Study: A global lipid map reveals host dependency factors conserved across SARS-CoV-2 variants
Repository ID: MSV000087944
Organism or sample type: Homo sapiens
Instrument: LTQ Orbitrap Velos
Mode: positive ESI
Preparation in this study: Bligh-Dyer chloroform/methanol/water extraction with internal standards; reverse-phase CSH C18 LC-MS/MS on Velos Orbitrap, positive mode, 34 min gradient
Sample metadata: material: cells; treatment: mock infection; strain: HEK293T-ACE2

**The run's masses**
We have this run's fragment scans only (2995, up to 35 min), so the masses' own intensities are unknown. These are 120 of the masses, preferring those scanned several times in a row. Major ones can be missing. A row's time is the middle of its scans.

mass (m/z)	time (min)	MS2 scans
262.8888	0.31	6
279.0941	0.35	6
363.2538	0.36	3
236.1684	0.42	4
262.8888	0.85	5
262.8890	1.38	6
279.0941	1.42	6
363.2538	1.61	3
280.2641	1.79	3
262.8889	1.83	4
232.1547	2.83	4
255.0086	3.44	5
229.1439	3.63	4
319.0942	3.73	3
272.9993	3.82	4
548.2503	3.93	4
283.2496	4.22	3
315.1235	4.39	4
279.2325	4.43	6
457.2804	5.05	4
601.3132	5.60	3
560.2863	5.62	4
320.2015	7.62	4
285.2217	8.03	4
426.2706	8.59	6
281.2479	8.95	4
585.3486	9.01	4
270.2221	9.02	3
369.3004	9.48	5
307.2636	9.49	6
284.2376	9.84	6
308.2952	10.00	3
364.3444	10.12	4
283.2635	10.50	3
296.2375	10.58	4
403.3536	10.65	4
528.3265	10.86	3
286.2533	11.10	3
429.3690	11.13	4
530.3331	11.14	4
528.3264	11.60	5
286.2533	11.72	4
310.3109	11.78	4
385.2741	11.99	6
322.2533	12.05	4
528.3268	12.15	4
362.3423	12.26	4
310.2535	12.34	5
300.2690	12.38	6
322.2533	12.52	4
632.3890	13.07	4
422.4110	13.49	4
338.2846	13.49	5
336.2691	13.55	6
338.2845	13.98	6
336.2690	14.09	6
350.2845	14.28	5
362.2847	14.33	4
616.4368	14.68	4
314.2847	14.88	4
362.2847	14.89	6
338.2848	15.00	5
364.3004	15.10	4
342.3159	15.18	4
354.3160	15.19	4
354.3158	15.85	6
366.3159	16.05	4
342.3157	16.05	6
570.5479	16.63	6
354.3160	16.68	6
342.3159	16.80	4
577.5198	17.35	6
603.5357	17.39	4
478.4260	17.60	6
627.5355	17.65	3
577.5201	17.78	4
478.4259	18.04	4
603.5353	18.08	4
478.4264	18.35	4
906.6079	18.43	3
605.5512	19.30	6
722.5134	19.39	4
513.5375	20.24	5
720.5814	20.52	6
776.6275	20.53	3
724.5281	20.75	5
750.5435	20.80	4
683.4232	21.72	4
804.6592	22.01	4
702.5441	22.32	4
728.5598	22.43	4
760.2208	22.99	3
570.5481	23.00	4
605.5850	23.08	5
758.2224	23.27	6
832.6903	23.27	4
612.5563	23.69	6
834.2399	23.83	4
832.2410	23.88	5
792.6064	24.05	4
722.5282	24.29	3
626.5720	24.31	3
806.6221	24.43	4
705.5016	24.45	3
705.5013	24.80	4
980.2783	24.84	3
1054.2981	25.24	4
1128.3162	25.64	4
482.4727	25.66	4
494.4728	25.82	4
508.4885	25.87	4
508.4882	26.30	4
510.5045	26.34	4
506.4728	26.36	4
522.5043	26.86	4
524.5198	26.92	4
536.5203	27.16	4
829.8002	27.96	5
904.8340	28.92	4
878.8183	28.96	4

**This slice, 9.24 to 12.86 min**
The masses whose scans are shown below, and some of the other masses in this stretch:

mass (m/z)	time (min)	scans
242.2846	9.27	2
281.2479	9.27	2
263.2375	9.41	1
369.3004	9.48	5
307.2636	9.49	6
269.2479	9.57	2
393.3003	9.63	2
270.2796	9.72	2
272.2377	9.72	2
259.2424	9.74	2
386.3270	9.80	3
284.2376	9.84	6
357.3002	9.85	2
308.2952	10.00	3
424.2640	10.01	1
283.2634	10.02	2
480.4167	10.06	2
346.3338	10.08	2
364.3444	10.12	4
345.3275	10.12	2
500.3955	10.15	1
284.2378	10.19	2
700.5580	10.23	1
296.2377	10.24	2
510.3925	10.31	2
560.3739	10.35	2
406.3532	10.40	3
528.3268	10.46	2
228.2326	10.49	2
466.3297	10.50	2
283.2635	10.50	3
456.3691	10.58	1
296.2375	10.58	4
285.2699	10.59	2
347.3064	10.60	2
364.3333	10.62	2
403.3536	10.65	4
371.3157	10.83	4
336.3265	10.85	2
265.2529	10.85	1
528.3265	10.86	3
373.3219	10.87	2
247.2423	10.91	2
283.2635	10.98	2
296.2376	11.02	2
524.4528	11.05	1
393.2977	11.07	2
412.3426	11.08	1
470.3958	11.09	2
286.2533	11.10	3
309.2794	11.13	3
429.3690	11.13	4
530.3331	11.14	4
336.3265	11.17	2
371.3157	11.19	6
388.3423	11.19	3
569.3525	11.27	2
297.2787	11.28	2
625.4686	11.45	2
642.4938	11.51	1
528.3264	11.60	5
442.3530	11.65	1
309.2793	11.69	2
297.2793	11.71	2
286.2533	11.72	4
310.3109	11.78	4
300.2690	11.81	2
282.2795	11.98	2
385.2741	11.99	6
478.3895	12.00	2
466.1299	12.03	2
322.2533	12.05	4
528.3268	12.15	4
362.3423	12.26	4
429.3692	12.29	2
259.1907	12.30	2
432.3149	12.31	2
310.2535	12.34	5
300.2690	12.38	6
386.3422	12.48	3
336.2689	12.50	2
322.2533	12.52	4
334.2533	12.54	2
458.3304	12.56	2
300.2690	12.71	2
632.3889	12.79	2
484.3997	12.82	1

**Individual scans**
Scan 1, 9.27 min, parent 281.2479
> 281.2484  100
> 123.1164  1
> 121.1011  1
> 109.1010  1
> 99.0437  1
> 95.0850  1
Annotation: Composition C18H33O2+; not identified further. Estimated probability 0.99.
Fragment ions: m/z 95.0850 C7H11+ (loss of C11H22O2); m/z 99.0437 C5H7O2+ (loss of C13H26); m/z 109.1010 C8H13+ (loss of C10H20O2); m/z 121.1011 C9H13+ (loss of C9H20O2); m/z 123.1164 C9H15+ (loss of C9H18O2); m/z 281.2484 C18H33O2+ (precursor)

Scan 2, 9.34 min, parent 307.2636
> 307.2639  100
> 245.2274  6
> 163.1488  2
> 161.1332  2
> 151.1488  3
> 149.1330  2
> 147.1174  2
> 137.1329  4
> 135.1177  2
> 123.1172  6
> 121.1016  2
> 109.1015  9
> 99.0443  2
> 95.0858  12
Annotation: Composition C20H35O2+; not identified further. Estimated probability 1.00.
Fragment ions: m/z 95.0858 C7H11+; m/z 99.0443 C5H7O2+; m/z 109.1015 C8H13+ (loss of C12H22O2); m/z 121.1016 C9H13+ (loss of C11H22O2); m/z 123.1172 C9H15+ (loss of C11H20O2); m/z 135.1177 C10H15+ (loss of C10H20O2); m/z 137.1329 C10H17+ (loss of C10H18O2); m/z 147.1174 C11H15+ (loss of C9H20O2); m/z 149.1330 C11H17+ (loss of C9H18O2); m/z 151.1488 C11H19+ (loss of C9H16O2); m/z 161.1332 C12H17+ (loss of C8H18O2); m/z 163.1488 C12H19+ (loss of C8H16O2); m/z 245.2274 C18H29+ (loss of C2H6O2); m/z 307.2639 C20H35O2+ (precursor)

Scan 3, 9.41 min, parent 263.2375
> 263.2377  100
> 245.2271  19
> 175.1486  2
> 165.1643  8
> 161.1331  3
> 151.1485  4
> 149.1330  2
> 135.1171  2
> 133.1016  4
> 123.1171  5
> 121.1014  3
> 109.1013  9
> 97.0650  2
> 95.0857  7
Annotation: Composition C18H31O+; not identified further. Estimated probability 1.00. Class: Fatty Acyls.
Fragment ions: m/z 95.0857 C7H11+ (loss of C11H20O); m/z 97.0650 C6H9O+ (loss of C12H22); m/z 109.1013 C8H13+ (loss of C10H18O); m/z 121.1014 C9H13+ (loss of C9H18O); m/z 123.1171 C9H15+ (loss of C9H16O); m/z 133.1016 C10H13+ (loss of C8H18O); m/z 135.1171 C10H15+ (loss of C8H16O); m/z 149.1330 C11H17+ (loss of C7H14O); m/z 151.1485 C11H19+ (loss of C7H12O); m/z 161.1331 C12H17+ (loss of C6H14O); m/z 165.1643 C12H21+ (loss of C6H10O); m/z 175.1486 C13H19+ (loss of C5H12O); m/z 245.2271 C18H29+ (loss of H2O); m/z 263.2377 C18H31O+ (precursor)

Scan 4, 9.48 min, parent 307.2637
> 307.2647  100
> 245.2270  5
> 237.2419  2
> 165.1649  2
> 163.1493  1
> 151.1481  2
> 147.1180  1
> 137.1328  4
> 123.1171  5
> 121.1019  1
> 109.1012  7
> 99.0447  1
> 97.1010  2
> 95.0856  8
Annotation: Composition C20H35O2+; not identified further. Estimated probability 1.00.
Fragment ions: m/z 95.0856 C7H11+; m/z 97.1010 C7H13+; m/z 99.0447 C5H7O2+; m/z 109.1012 C8H13+ (loss of C12H22O2); m/z 121.1019 C9H13+ (loss of C11H22O2); m/z 123.1171 C9H15+ (loss of C11H20O2); m/z 137.1328 C10H17+ (loss of C10H18O2); m/z 147.1180 C11H15+ (loss of C9H20O2); m/z 151.1481 C11H19+ (loss of C9H16O2); m/z 163.1493 C12H19+ (loss of C8H16O2); m/z 165.1649 C12H21+ (loss of C8H14O2); m/z 245.2270 C18H29+ (loss of C2H6O2); m/z 307.2647 C20H35O2+ (precursor)

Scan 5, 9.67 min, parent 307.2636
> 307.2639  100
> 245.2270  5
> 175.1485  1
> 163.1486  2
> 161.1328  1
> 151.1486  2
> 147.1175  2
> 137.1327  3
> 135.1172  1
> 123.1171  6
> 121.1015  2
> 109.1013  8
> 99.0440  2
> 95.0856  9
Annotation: Composition C20H35O2+; not identified further. Estimated probability 1.00.
Fragment ions: m/z 95.0856 C7H11+; m/z 99.0440 C5H7O2+; m/z 109.1013 C8H13+ (loss of C12H22O2); m/z 121.1015 C9H13+ (loss of C11H22O2); m/z 123.1171 C9H15+ (loss of C11H20O2); m/z 135.1172 C10H15+ (loss of C10H20O2); m/z 137.1327 C10H17+ (loss of C10H18O2); m/z 147.1175 C11H15+ (loss of C9H20O2); m/z 151.1486 C11H19+ (loss of C9H16O2); m/z 161.1328 C12H17+ (loss of C8H18O2); m/z 163.1486 C12H19+ (loss of C8H16O2); m/z 175.1485 C13H19+ (loss of C7H16O2); m/z 245.2270 C18H29+ (loss of C2H6O2); m/z 307.2639 C20H35O2+ (precursor)

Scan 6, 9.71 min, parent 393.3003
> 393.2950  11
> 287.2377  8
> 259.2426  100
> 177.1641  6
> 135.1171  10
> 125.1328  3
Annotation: Composition C24H41O4+; not identified further. Estimated probability 1.00. Class: Prenol lipids.
Fragment ions: m/z 135.1171 C10H15+; m/z 177.1641 C13H21+; m/z 259.2426 C19H31+ (loss of C5H10O4); m/z 287.2377 C20H31O+ (loss of C4H10O3)

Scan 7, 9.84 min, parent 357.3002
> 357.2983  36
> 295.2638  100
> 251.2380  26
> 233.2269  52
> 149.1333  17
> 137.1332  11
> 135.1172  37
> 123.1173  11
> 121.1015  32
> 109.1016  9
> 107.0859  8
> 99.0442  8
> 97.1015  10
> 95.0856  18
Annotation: Ion C21H41O4+, likely [M+H]+ of C21H40O4; structure open. Estimated probability 0.94.
Candidates for C21H40O4 [M+H]+, with the chance of each: CCCCCCCC=CCCCCCCCC(=O)OCCOCCO (in silico), p=16%; not listed, p=84%
Fragment ions: m/z 95.0856 C7H11+; m/z 97.1015 C7H13+; m/z 99.0442 C5H7O2+; m/z 107.0859 C8H11+; m/z 109.1016 C8H13+; m/z 121.1015 C9H13+; m/z 123.1173 C9H15+; m/z 135.1172 C10H15+; m/z 137.1332 C10H17+; m/z 149.1333 C11H17+; m/z 251.2380 C17H31O+ (loss of C4H10O3); m/z 295.2638 C19H35O2+ (loss of C2H6O2); m/z 357.2983 C21H41O4+ (precursor)

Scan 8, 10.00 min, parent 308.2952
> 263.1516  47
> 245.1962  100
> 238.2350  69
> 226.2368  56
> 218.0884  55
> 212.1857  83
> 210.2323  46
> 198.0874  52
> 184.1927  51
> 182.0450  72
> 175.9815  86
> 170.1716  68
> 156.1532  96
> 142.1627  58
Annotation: Ion formula probably C20H38NO+. Much of the strong signal is not assigned to this ion.

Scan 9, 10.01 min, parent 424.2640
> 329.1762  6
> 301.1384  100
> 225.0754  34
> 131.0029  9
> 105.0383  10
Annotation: Composition C30H34NO+; not identified further. This scan alone may not settle the call. Much of the strong signal is not assigned to this ion.

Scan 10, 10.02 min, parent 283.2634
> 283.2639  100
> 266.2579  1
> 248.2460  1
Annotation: Ion formula probably C18H35O2+. This scan alone may not settle the call.

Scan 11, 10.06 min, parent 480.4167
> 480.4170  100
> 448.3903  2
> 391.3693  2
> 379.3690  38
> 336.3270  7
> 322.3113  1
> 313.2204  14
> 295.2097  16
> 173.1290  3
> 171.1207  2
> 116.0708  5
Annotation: Small ions: 173.1290 C8H17N2O2+, 116.0708 C5H10NO2+.

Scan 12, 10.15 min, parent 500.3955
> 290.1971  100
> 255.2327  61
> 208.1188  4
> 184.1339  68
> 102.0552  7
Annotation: Ion formula probably C28H54NO6+. Estimated probability 0.85.
Fragment ions: m/z 102.0552 C4H8NO2+; m/z 184.1339 C10H18NO2+; m/z 255.2327 C16H31O2+; m/z 290.1971 C14H28NO5+

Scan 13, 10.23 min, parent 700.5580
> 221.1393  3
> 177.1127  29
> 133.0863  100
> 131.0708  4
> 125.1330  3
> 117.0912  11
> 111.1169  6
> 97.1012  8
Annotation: Ion C36H78NO11+, likely [M+NH4]+ of C36H74O11; structure open. Estimated probability 0.99. Class: Organooxygen compounds.
Candidates for C36H74O11 [M+NH4]+, with the chance of each: CCCCCCCCCCCCCCCCOCCOCCOCCOCCOCCOCCOCCOCCOCCOCCO, p=50%; not listed, p=50%
Fragment ions: m/z 97.1012 C7H13+; m/z 111.1169 C8H15+; m/z 117.0912 C6H13O2+; m/z 131.0708 C6H11O3+; m/z 133.0863 C6H13O3+; m/z 177.1127 C8H17O4+

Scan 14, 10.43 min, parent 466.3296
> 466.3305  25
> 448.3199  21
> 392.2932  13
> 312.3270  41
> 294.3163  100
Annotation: Ion C23H49NO6P+, likely [M+H]+ of C23H48NO6P; structure open. Estimated probability 0.98.
Fragment ions: m/z 294.3163 C20H40N+ (loss of C3H9O6P); m/z 312.3270 C20H42NO+ (loss of C3H7O5P); m/z 392.2932 C20H43NO4P+ (loss of C3H6O2); m/z 448.3199 C23H47NO5P+ (loss of H2O); m/z 466.3305 C23H49NO6P+ (precursor)

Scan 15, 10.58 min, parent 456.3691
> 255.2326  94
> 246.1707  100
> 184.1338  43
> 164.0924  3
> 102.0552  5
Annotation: Ion formula probably C26H50NO5+. Estimated probability 0.63.
Fragment ions: m/z 102.0552 C4H8NO2+; m/z 184.1338 C10H18NO2+; m/z 246.1707 C12H24NO4+; m/z 255.2326 C16H31O2+

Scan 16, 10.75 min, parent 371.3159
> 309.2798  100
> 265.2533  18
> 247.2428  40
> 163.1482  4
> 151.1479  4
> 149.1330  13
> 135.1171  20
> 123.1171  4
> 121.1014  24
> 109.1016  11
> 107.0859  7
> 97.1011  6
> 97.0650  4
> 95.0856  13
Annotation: Ion C22H43O4+, likely [M+H]+ of C22H42O4; structure open. Estimated probability 1.00. Class: Fatty Acyls.
Candidates for C22H42O4 [M+H]+, with the chance of each: 2-(2-hydroxyethoxy)ethyl (Z)-octadec-9-enoate, CCCCCCCCC=CCCCCCCCC(=O)OCCOCCO, p=48%; not listed, p=52%
Fragment ions: m/z 95.0856 C7H11+; m/z 97.0650 C6H9O+; m/z 97.1011 C7H13+; m/z 107.0859 C8H11+; m/z 109.1016 C8H13+; m/z 121.1014 C9H13+; m/z 135.1171 C10H15+; m/z 149.1330 C11H17+; m/z 151.1479 C11H19+; m/z 163.1482 C12H19+; m/z 265.2533 C18H33O+ (loss of C4H10O3); m/z 309.2798 C20H37O2+ (loss of C2H6O2)

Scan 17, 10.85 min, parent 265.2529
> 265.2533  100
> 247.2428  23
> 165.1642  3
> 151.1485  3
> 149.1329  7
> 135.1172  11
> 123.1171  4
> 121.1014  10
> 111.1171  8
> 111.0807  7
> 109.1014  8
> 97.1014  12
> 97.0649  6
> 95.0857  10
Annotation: Composition C18H33O+; not identified further. Estimated probability 1.00. Class: Fatty Acyls.
Fragment ions: m/z 95.0857 C7H11+ (loss of C11H22O); m/z 97.0649 C6H9O+ (loss of C12H24); m/z 97.1014 C7H13+ (loss of C11H20O); m/z 109.1014 C8H13+ (loss of C10H20O); m/z 111.0807 C7H11O+ (loss of C11H22); m/z 111.1171 C8H15+ (loss of C10H18O); m/z 121.1014 C9H13+ (loss of C9H20O); m/z 123.1171 C9H15+ (loss of C9H18O); m/z 135.1172 C10H15+ (loss of C8H18O); m/z 149.1329 C11H17+ (loss of C7H16O); m/z 151.1485 C11H19+ (loss of C7H14O); m/z 165.1642 C12H21+ (loss of C6H12O); m/z 247.2428 C18H31+ (loss of H2O); m/z 265.2533 C18H33O+ (precursor)

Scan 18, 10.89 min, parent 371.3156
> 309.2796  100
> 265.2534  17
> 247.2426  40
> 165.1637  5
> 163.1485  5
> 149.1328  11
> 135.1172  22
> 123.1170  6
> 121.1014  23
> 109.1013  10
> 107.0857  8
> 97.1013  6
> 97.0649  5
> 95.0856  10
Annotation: Ion C22H43O4+, likely [M+H]+ of C22H42O4; structure open. Estimated probability 1.00.
Candidates for C22H42O4 [M+H]+, with the chance of each: 2-(2-hydroxyethoxy)ethyl (Z)-octadec-9-enoate, CCCCCCCCC=CCCCCCCCC(=O)OCCOCCO, p=48%; not listed, p=52%
Fragment ions: m/z 95.0856 C7H11+; m/z 97.0649 C6H9O+; m/z 97.1013 C7H13+; m/z 107.0857 C8H11+; m/z 109.1013 C8H13+; m/z 121.1014 C9H13+; m/z 123.1170 C9H15+; m/z 135.1172 C10H15+; m/z 149.1328 C11H17+; m/z 163.1485 C12H19+; m/z 165.1637 C12H21+; m/z 265.2534 C18H33O+ (loss of C4H10O3); m/z 309.2796 C20H37O2+ (loss of C2H6O2)

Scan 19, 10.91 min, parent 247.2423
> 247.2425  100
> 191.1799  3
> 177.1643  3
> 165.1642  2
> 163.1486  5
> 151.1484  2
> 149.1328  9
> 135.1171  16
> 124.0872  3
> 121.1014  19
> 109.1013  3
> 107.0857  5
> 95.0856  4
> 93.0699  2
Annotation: Composition C18H31+; not identified further. Estimated probability 1.00.
Fragment ions: m/z 93.0699 C7H9+ (loss of C11H22); m/z 95.0856 C7H11+ (loss of C11H20); m/z 107.0857 C8H11+ (loss of C10H20); m/z 109.1013 C8H13+ (loss of C10H18); m/z 121.1014 C9H13+ (loss of C9H18); m/z 135.1171 C10H15+ (loss of C8H16); m/z 149.1328 C11H17+ (loss of C7H14); m/z 151.1484 C11H19+ (loss of C7H12); m/z 163.1486 C12H19+ (loss of C6H12); m/z 165.1642 C12H21+ (loss of C6H10); m/z 177.1643 C13H21+ (loss of C5H10); m/z 191.1799 C14H23+ (loss of C4H8); m/z 247.2425 C18H31+ (precursor)

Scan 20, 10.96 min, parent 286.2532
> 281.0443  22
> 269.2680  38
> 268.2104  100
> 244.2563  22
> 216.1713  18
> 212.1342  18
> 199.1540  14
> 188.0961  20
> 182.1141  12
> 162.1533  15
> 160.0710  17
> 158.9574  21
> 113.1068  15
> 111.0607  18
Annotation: Ion formula probably C20H32N+. Much of the strong signal is not assigned to this ion.

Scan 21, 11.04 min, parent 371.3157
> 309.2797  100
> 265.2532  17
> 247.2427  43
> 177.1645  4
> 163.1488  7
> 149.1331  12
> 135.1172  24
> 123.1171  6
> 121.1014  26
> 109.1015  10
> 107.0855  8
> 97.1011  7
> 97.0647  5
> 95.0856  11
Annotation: Ion C22H43O4+, likely [M+H]+ of C22H42O4; structure open. Estimated probability 1.00. Class: Fatty Acyls.
Candidates for C22H42O4 [M+H]+, with the chance of each: 2-(2-hydroxyethoxy)ethyl (Z)-octadec-9-enoate, CCCCCCCCC=CCCCCCCCC(=O)OCCOCCO, p=48%; not listed, p=52%
Fragment ions: m/z 95.0856 C7H11+; m/z 97.0647 C6H9O+; m/z 97.1011 C7H13+; m/z 107.0855 C8H11+; m/z 109.1015 C8H13+; m/z 121.1014 C9H13+; m/z 123.1171 C9H15+; m/z 135.1172 C10H15+; m/z 149.1331 C11H17+; m/z 163.1488 C12H19+; m/z 177.1645 C13H21+; m/z 265.2532 C18H33O+ (loss of C4H10O3); m/z 309.2797 C20H37O2+ (loss of C2H6O2)

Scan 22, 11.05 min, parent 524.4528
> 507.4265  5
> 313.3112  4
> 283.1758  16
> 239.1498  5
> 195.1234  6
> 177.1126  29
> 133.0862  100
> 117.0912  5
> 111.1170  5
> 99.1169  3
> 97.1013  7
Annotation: Ion C28H62NO7+, likely [M+NH4]+ of C28H58O7; structure open. Estimated probability 0.98. Class: Organooxygen compounds.
Candidates for C28H58O7 [M+NH4]+, with the chance of each: CCCCCCCCCCCCCCCCOCCOCCOCCOCCOCCOCCO, p=47%; not listed, p=53%
Fragment ions: m/z 97.1013 C7H13+; m/z 111.1170 C8H15+; m/z 117.0912 C6H13O2+; m/z 195.1234 C8H19O5+; m/z 239.1498 C10H23O6+; m/z 283.1758 C12H27O7+; m/z 507.4265 C28H59O7+ (loss of NH3)

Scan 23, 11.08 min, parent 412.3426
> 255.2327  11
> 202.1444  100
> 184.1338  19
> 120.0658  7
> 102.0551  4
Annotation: Composition C24H46NO4+; not identified further. Estimated probability 0.91.
Fragment ions: m/z 120.0658 C4H10NO3+; m/z 184.1338 C10H18NO2+; m/z 202.1444 C10H20NO3+; m/z 255.2327 C16H31O2+ (loss of C8H15NO2)

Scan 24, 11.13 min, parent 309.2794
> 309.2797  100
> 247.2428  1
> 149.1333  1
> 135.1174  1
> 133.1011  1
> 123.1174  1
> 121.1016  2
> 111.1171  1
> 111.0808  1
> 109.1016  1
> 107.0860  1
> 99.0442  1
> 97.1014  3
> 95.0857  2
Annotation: Composition C20H37O2+; not identified further. Estimated probability 1.00.
Fragment ions: m/z 95.0857 C7H11+; m/z 97.1014 C7H13+; m/z 99.0442 C5H7O2+; m/z 107.0860 C8H11+; m/z 109.1016 C8H13+; m/z 111.0808 C7H11O+ (loss of C13H26O); m/z 111.1171 C8H15+ (loss of C12H22O2); m/z 121.1016 C9H13+ (loss of C11H24O2); m/z 123.1174 C9H15+ (loss of C11H22O2); m/z 133.1011 C10H13+; m/z 135.1174 C10H15+ (loss of C10H22O2); m/z 149.1333 C11H17+ (loss of C9H20O2); m/z 247.2428 C18H31+ (loss of C2H6O2); m/z 309.2797 C20H37O2+ (precursor)

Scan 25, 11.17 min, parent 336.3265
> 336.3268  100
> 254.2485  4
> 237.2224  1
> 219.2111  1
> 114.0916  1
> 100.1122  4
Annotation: Ion C22H42NO+, likely [M+H]+ of C22H41NO; structure open. Estimated probability 0.71.
Fragment ions: m/z 100.1122 C6H14N+; m/z 114.0916 C6H12NO+; m/z 219.2111 C16H27+ (loss of C6H15NO); m/z 237.2224 C16H29O+ (loss of C6H13N); m/z 254.2485 C16H32NO+ (loss of C6H10); m/z 336.3268 C22H42NO+ (precursor)

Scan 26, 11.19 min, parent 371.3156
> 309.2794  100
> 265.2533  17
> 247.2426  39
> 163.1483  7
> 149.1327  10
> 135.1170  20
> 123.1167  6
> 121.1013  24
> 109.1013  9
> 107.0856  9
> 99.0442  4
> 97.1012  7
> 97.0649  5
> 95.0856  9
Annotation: Ion C22H43O4+, likely [M+H]+ of C22H42O4; structure open. Estimated probability 1.00.
Candidates for C22H42O4 [M+H]+, with the chance of each: 2-(2-hydroxyethoxy)ethyl (Z)-octadec-9-enoate, CCCCCCCCC=CCCCCCCCC(=O)OCCOCCO, p=48%; not listed, p=52%
Fragment ions: m/z 95.0856 C7H11+; m/z 97.0649 C6H9O+; m/z 97.1012 C7H13+; m/z 99.0442 C5H7O2+; m/z 107.0856 C8H11+; m/z 109.1013 C8H13+; m/z 121.1013 C9H13+; m/z 123.1167 C9H15+; m/z 135.1170 C10H15+; m/z 149.1327 C11H17+; m/z 163.1483 C12H19+; m/z 265.2533 C18H33O+ (loss of C4H10O3); m/z 309.2794 C20H37O2+ (loss of C2H6O2)

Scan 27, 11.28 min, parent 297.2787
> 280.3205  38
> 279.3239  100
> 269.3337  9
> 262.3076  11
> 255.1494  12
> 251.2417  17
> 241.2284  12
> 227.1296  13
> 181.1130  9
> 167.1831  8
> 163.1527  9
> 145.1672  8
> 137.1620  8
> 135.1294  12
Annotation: Ion formula probably C19H37O2+. This scan alone may not settle the call. Much of the strong signal is not assigned to this ion.

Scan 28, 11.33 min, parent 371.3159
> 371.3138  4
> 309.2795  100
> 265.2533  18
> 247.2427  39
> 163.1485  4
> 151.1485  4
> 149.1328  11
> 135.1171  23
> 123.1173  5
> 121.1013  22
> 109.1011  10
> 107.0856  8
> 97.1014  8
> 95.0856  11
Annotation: Ion C22H43O4+, likely [M+H]+ of C22H42O4; structure open. Estimated probability 1.00. Class: Fatty Acyls.
Candidates for C22H42O4 [M+H]+, with the chance of each: 2-(2-hydroxyethoxy)ethyl (Z)-octadec-9-enoate, CCCCCCCCC=CCCCCCCCC(=O)OCCOCCO, p=48%; not listed, p=52%
Fragment ions: m/z 95.0856 C7H11+; m/z 97.1014 C7H13+; m/z 107.0856 C8H11+; m/z 109.1011 C8H13+; m/z 121.1013 C9H13+; m/z 123.1173 C9H15+; m/z 135.1171 C10H15+; m/z 149.1328 C11H17+; m/z 151.1485 C11H19+; m/z 265.2533 C18H33O+ (loss of C4H10O3); m/z 309.2795 C20H37O2+ (loss of C2H6O2); m/z 371.3138 C22H43O4+ (precursor)

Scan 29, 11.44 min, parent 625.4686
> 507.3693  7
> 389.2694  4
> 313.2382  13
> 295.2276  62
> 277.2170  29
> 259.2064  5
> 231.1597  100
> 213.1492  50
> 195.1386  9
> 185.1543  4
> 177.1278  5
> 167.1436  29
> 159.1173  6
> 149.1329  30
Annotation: Ion formula probably C36H65O8+. Estimated probability 0.70.
Fragment ions: m/z 149.1329 C11H17+; m/z 159.1173 C12H15+; m/z 167.1436 C11H19O+; m/z 177.1278 C12H17O+; m/z 195.1386 C12H19O2+; m/z 213.1492 C12H21O3+; m/z 231.1597 C12H23O4+; m/z 259.2064 C18H27O+; m/z 277.2170 C18H29O2+; m/z 295.2276 C18H31O3+; m/z 313.2382 C18H33O4+; m/z 507.3693 C30H51O6+ (loss of C6H14O2)

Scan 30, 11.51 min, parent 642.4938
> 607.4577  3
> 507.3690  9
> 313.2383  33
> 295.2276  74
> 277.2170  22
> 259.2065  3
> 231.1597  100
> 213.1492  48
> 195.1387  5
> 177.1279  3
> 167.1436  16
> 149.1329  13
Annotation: Ion C36H68NO8+, likely [M+NH4]+ of C36H64O8; structure open. Estimated probability 0.93.
Fragment ions: m/z 149.1329 C11H17+; m/z 167.1436 C11H19O+; m/z 195.1387 C12H19O2+; m/z 213.1492 C12H21O3+; m/z 231.1597 C12H23O4+; m/z 277.2170 C18H29O2+; m/z 295.2276 C18H31O3+; m/z 313.2383 C18H33O4+

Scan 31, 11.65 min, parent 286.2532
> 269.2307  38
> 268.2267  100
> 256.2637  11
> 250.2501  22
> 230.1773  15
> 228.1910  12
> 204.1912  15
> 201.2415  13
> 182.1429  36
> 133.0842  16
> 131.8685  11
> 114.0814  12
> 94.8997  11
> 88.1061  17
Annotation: Ion formula probably C20H32N+. Much of the strong signal is not assigned to this ion.

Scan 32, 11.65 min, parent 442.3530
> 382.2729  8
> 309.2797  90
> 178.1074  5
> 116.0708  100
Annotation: Ion formula probably C25H48NO5+. Estimated probability 0.74.
Fragment ions: m/z 116.0708 C5H10NO2+; m/z 178.1074 C7H16NO4+; m/z 309.2797 C20H37O2+ (loss of C5H11NO3)

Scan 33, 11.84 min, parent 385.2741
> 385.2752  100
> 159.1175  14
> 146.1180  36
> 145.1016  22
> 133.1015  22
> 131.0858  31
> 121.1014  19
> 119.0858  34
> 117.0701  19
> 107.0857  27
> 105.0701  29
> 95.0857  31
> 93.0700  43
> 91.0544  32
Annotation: Composition C25H37O3+; not identified further. Estimated probability 1.00.
Fragment ions: m/z 91.0544 C7H7+; m/z 93.0700 C7H9+; m/z 95.0857 C7H11+; m/z 105.0701 C8H9+; m/z 107.0857 C8H11+; m/z 117.0701 C9H9+; m/z 119.0858 C9H11+; m/z 121.1014 C9H13+; m/z 131.0858 C10H11+; m/z 133.1015 C10H13+; m/z 145.1016 C11H13+; m/z 159.1175 C12H15+; m/z 385.2752 C25H37O3+ (precursor)

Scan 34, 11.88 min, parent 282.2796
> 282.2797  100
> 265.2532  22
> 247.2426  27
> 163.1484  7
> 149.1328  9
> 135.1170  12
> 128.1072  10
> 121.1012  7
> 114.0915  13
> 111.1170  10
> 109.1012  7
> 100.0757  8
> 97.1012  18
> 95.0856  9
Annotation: FA 18:1 amide, C18H35NO, [M+H]+ (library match). Compound class: fatty acid amide.
Fragment ions: m/z 95.0856 C7H11+ (loss of C11H25NO); m/z 97.1012 C7H13+ (loss of C11H23NO); m/z 100.0757 C5H10NO+ (loss of C13H26); m/z 109.1012 C8H13+ (loss of C10H23NO); m/z 111.1170 C8H15+ (loss of C10H21NO); m/z 114.0915 C6H12NO+ (loss of C12H24); m/z 121.1012 C9H13+; m/z 128.1072 C7H14NO+ (loss of C11H22); m/z 135.1170 C10H15+; m/z 149.1328 C11H17+; m/z 247.2426 C18H31+ (loss of H2O + NH3); m/z 265.2532 C18H33O+ (loss of NH3); m/z 282.2797 C18H36NO+ (precursor)

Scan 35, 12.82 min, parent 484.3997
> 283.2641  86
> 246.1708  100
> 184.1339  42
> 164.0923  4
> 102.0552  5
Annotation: Composition C28H54NO5+; not identified further. Estimated probability 0.98. Class: Fatty Acyls.
Fragment ions: m/z 102.0552 C4H8NO2+; m/z 184.1339 C10H18NO2+; m/z 246.1708 C12H24NO4+; m/z 283.2641 C18H35O2+

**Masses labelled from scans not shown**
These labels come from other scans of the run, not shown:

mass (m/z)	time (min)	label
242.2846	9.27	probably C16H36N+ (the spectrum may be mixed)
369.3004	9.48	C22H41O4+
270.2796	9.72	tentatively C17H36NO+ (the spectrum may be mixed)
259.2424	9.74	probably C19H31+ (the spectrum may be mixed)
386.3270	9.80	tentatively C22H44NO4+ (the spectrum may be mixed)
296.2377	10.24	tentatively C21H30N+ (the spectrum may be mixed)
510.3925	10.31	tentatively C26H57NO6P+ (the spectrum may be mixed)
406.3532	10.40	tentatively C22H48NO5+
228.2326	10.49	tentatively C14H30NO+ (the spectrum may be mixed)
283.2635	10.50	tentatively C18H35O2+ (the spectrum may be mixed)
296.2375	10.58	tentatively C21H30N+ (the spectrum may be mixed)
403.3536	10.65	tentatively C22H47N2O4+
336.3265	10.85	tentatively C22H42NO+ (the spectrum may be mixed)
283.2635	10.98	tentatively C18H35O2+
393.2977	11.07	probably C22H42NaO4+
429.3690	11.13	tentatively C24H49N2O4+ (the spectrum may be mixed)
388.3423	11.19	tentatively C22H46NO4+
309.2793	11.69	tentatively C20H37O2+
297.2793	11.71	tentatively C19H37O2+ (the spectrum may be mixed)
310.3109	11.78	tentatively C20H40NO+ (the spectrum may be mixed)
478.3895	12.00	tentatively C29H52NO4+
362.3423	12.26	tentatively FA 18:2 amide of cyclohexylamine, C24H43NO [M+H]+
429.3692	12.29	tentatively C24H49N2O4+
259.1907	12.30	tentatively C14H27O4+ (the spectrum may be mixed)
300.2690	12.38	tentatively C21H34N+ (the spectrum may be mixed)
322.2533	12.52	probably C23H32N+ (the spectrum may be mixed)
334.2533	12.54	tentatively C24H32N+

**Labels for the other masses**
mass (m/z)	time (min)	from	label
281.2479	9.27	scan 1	C18H33O2+
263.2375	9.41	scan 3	C18H31O+
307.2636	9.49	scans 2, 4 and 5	C20H35O2+
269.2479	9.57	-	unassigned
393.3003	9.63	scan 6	C24H41O4+
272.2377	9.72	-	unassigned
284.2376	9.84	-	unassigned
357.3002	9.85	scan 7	probably C21H40O4 [M+H]+
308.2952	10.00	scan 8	tentatively C20H38NO+ (the spectrum may be mixed)
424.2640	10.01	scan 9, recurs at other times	probably C30H34NO+ (the spectrum may be mixed) (perhaps background, or a peak's tail)
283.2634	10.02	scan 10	tentatively C18H35O2+
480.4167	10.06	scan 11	unassigned
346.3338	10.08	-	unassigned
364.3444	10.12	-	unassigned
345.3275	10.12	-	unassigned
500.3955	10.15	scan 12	tentatively C28H54NO6+
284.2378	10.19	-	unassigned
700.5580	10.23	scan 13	probably C36H74O11 [M+NH4]+
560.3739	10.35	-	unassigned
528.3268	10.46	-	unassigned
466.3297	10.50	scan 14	probably C23H48NO6P [M+H]+
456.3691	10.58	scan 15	tentatively C26H50NO5+
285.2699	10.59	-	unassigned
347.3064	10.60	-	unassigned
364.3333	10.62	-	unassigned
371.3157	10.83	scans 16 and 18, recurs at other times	probably C22H42O4 [M+H]+ (perhaps background, or a peak's tail)
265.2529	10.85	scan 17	C18H33O+
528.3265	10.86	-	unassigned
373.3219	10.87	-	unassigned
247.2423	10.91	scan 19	C18H31+
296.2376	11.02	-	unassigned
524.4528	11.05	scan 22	probably C28H58O7 [M+NH4]+
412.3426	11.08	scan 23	C24H46NO4+
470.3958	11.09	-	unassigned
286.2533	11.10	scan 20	tentatively C20H32N+ (the spectrum may be mixed)
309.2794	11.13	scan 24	C20H37O2+
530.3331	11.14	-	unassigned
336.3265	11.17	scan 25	probably C22H41NO [M+H]+
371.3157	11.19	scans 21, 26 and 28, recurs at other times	probably C22H42O4 [M+H]+ (perhaps background, or a peak's tail)
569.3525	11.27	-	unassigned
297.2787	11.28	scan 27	tentatively C19H37O2+ (the spectrum may be mixed)
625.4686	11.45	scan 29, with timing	probably [M+H]+ of the molecule that gives 642.4938 (C36H64O8)
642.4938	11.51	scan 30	probably C36H64O8 [M+NH4]+
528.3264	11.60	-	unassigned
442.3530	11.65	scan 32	tentatively C25H48NO5+
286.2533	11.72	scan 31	tentatively C20H32N+ (the spectrum may be mixed)
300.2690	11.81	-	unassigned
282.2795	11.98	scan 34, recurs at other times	putatively FA 18:1 amide, C18H35NO [M+H]+, usually a lab contaminant (perhaps background, or a peak's tail)
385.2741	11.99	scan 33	C25H37O3+
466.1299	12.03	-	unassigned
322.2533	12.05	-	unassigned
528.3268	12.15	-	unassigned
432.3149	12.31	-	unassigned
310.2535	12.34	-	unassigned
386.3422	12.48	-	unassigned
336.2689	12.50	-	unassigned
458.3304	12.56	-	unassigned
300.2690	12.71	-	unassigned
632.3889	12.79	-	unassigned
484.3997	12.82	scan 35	C28H54NO5+

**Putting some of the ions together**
- At 11.51 min, 2 masses probably come from one molecule, C36H64O8: 642.4938 [M+NH4]+ and 625.4686 [M+H]+.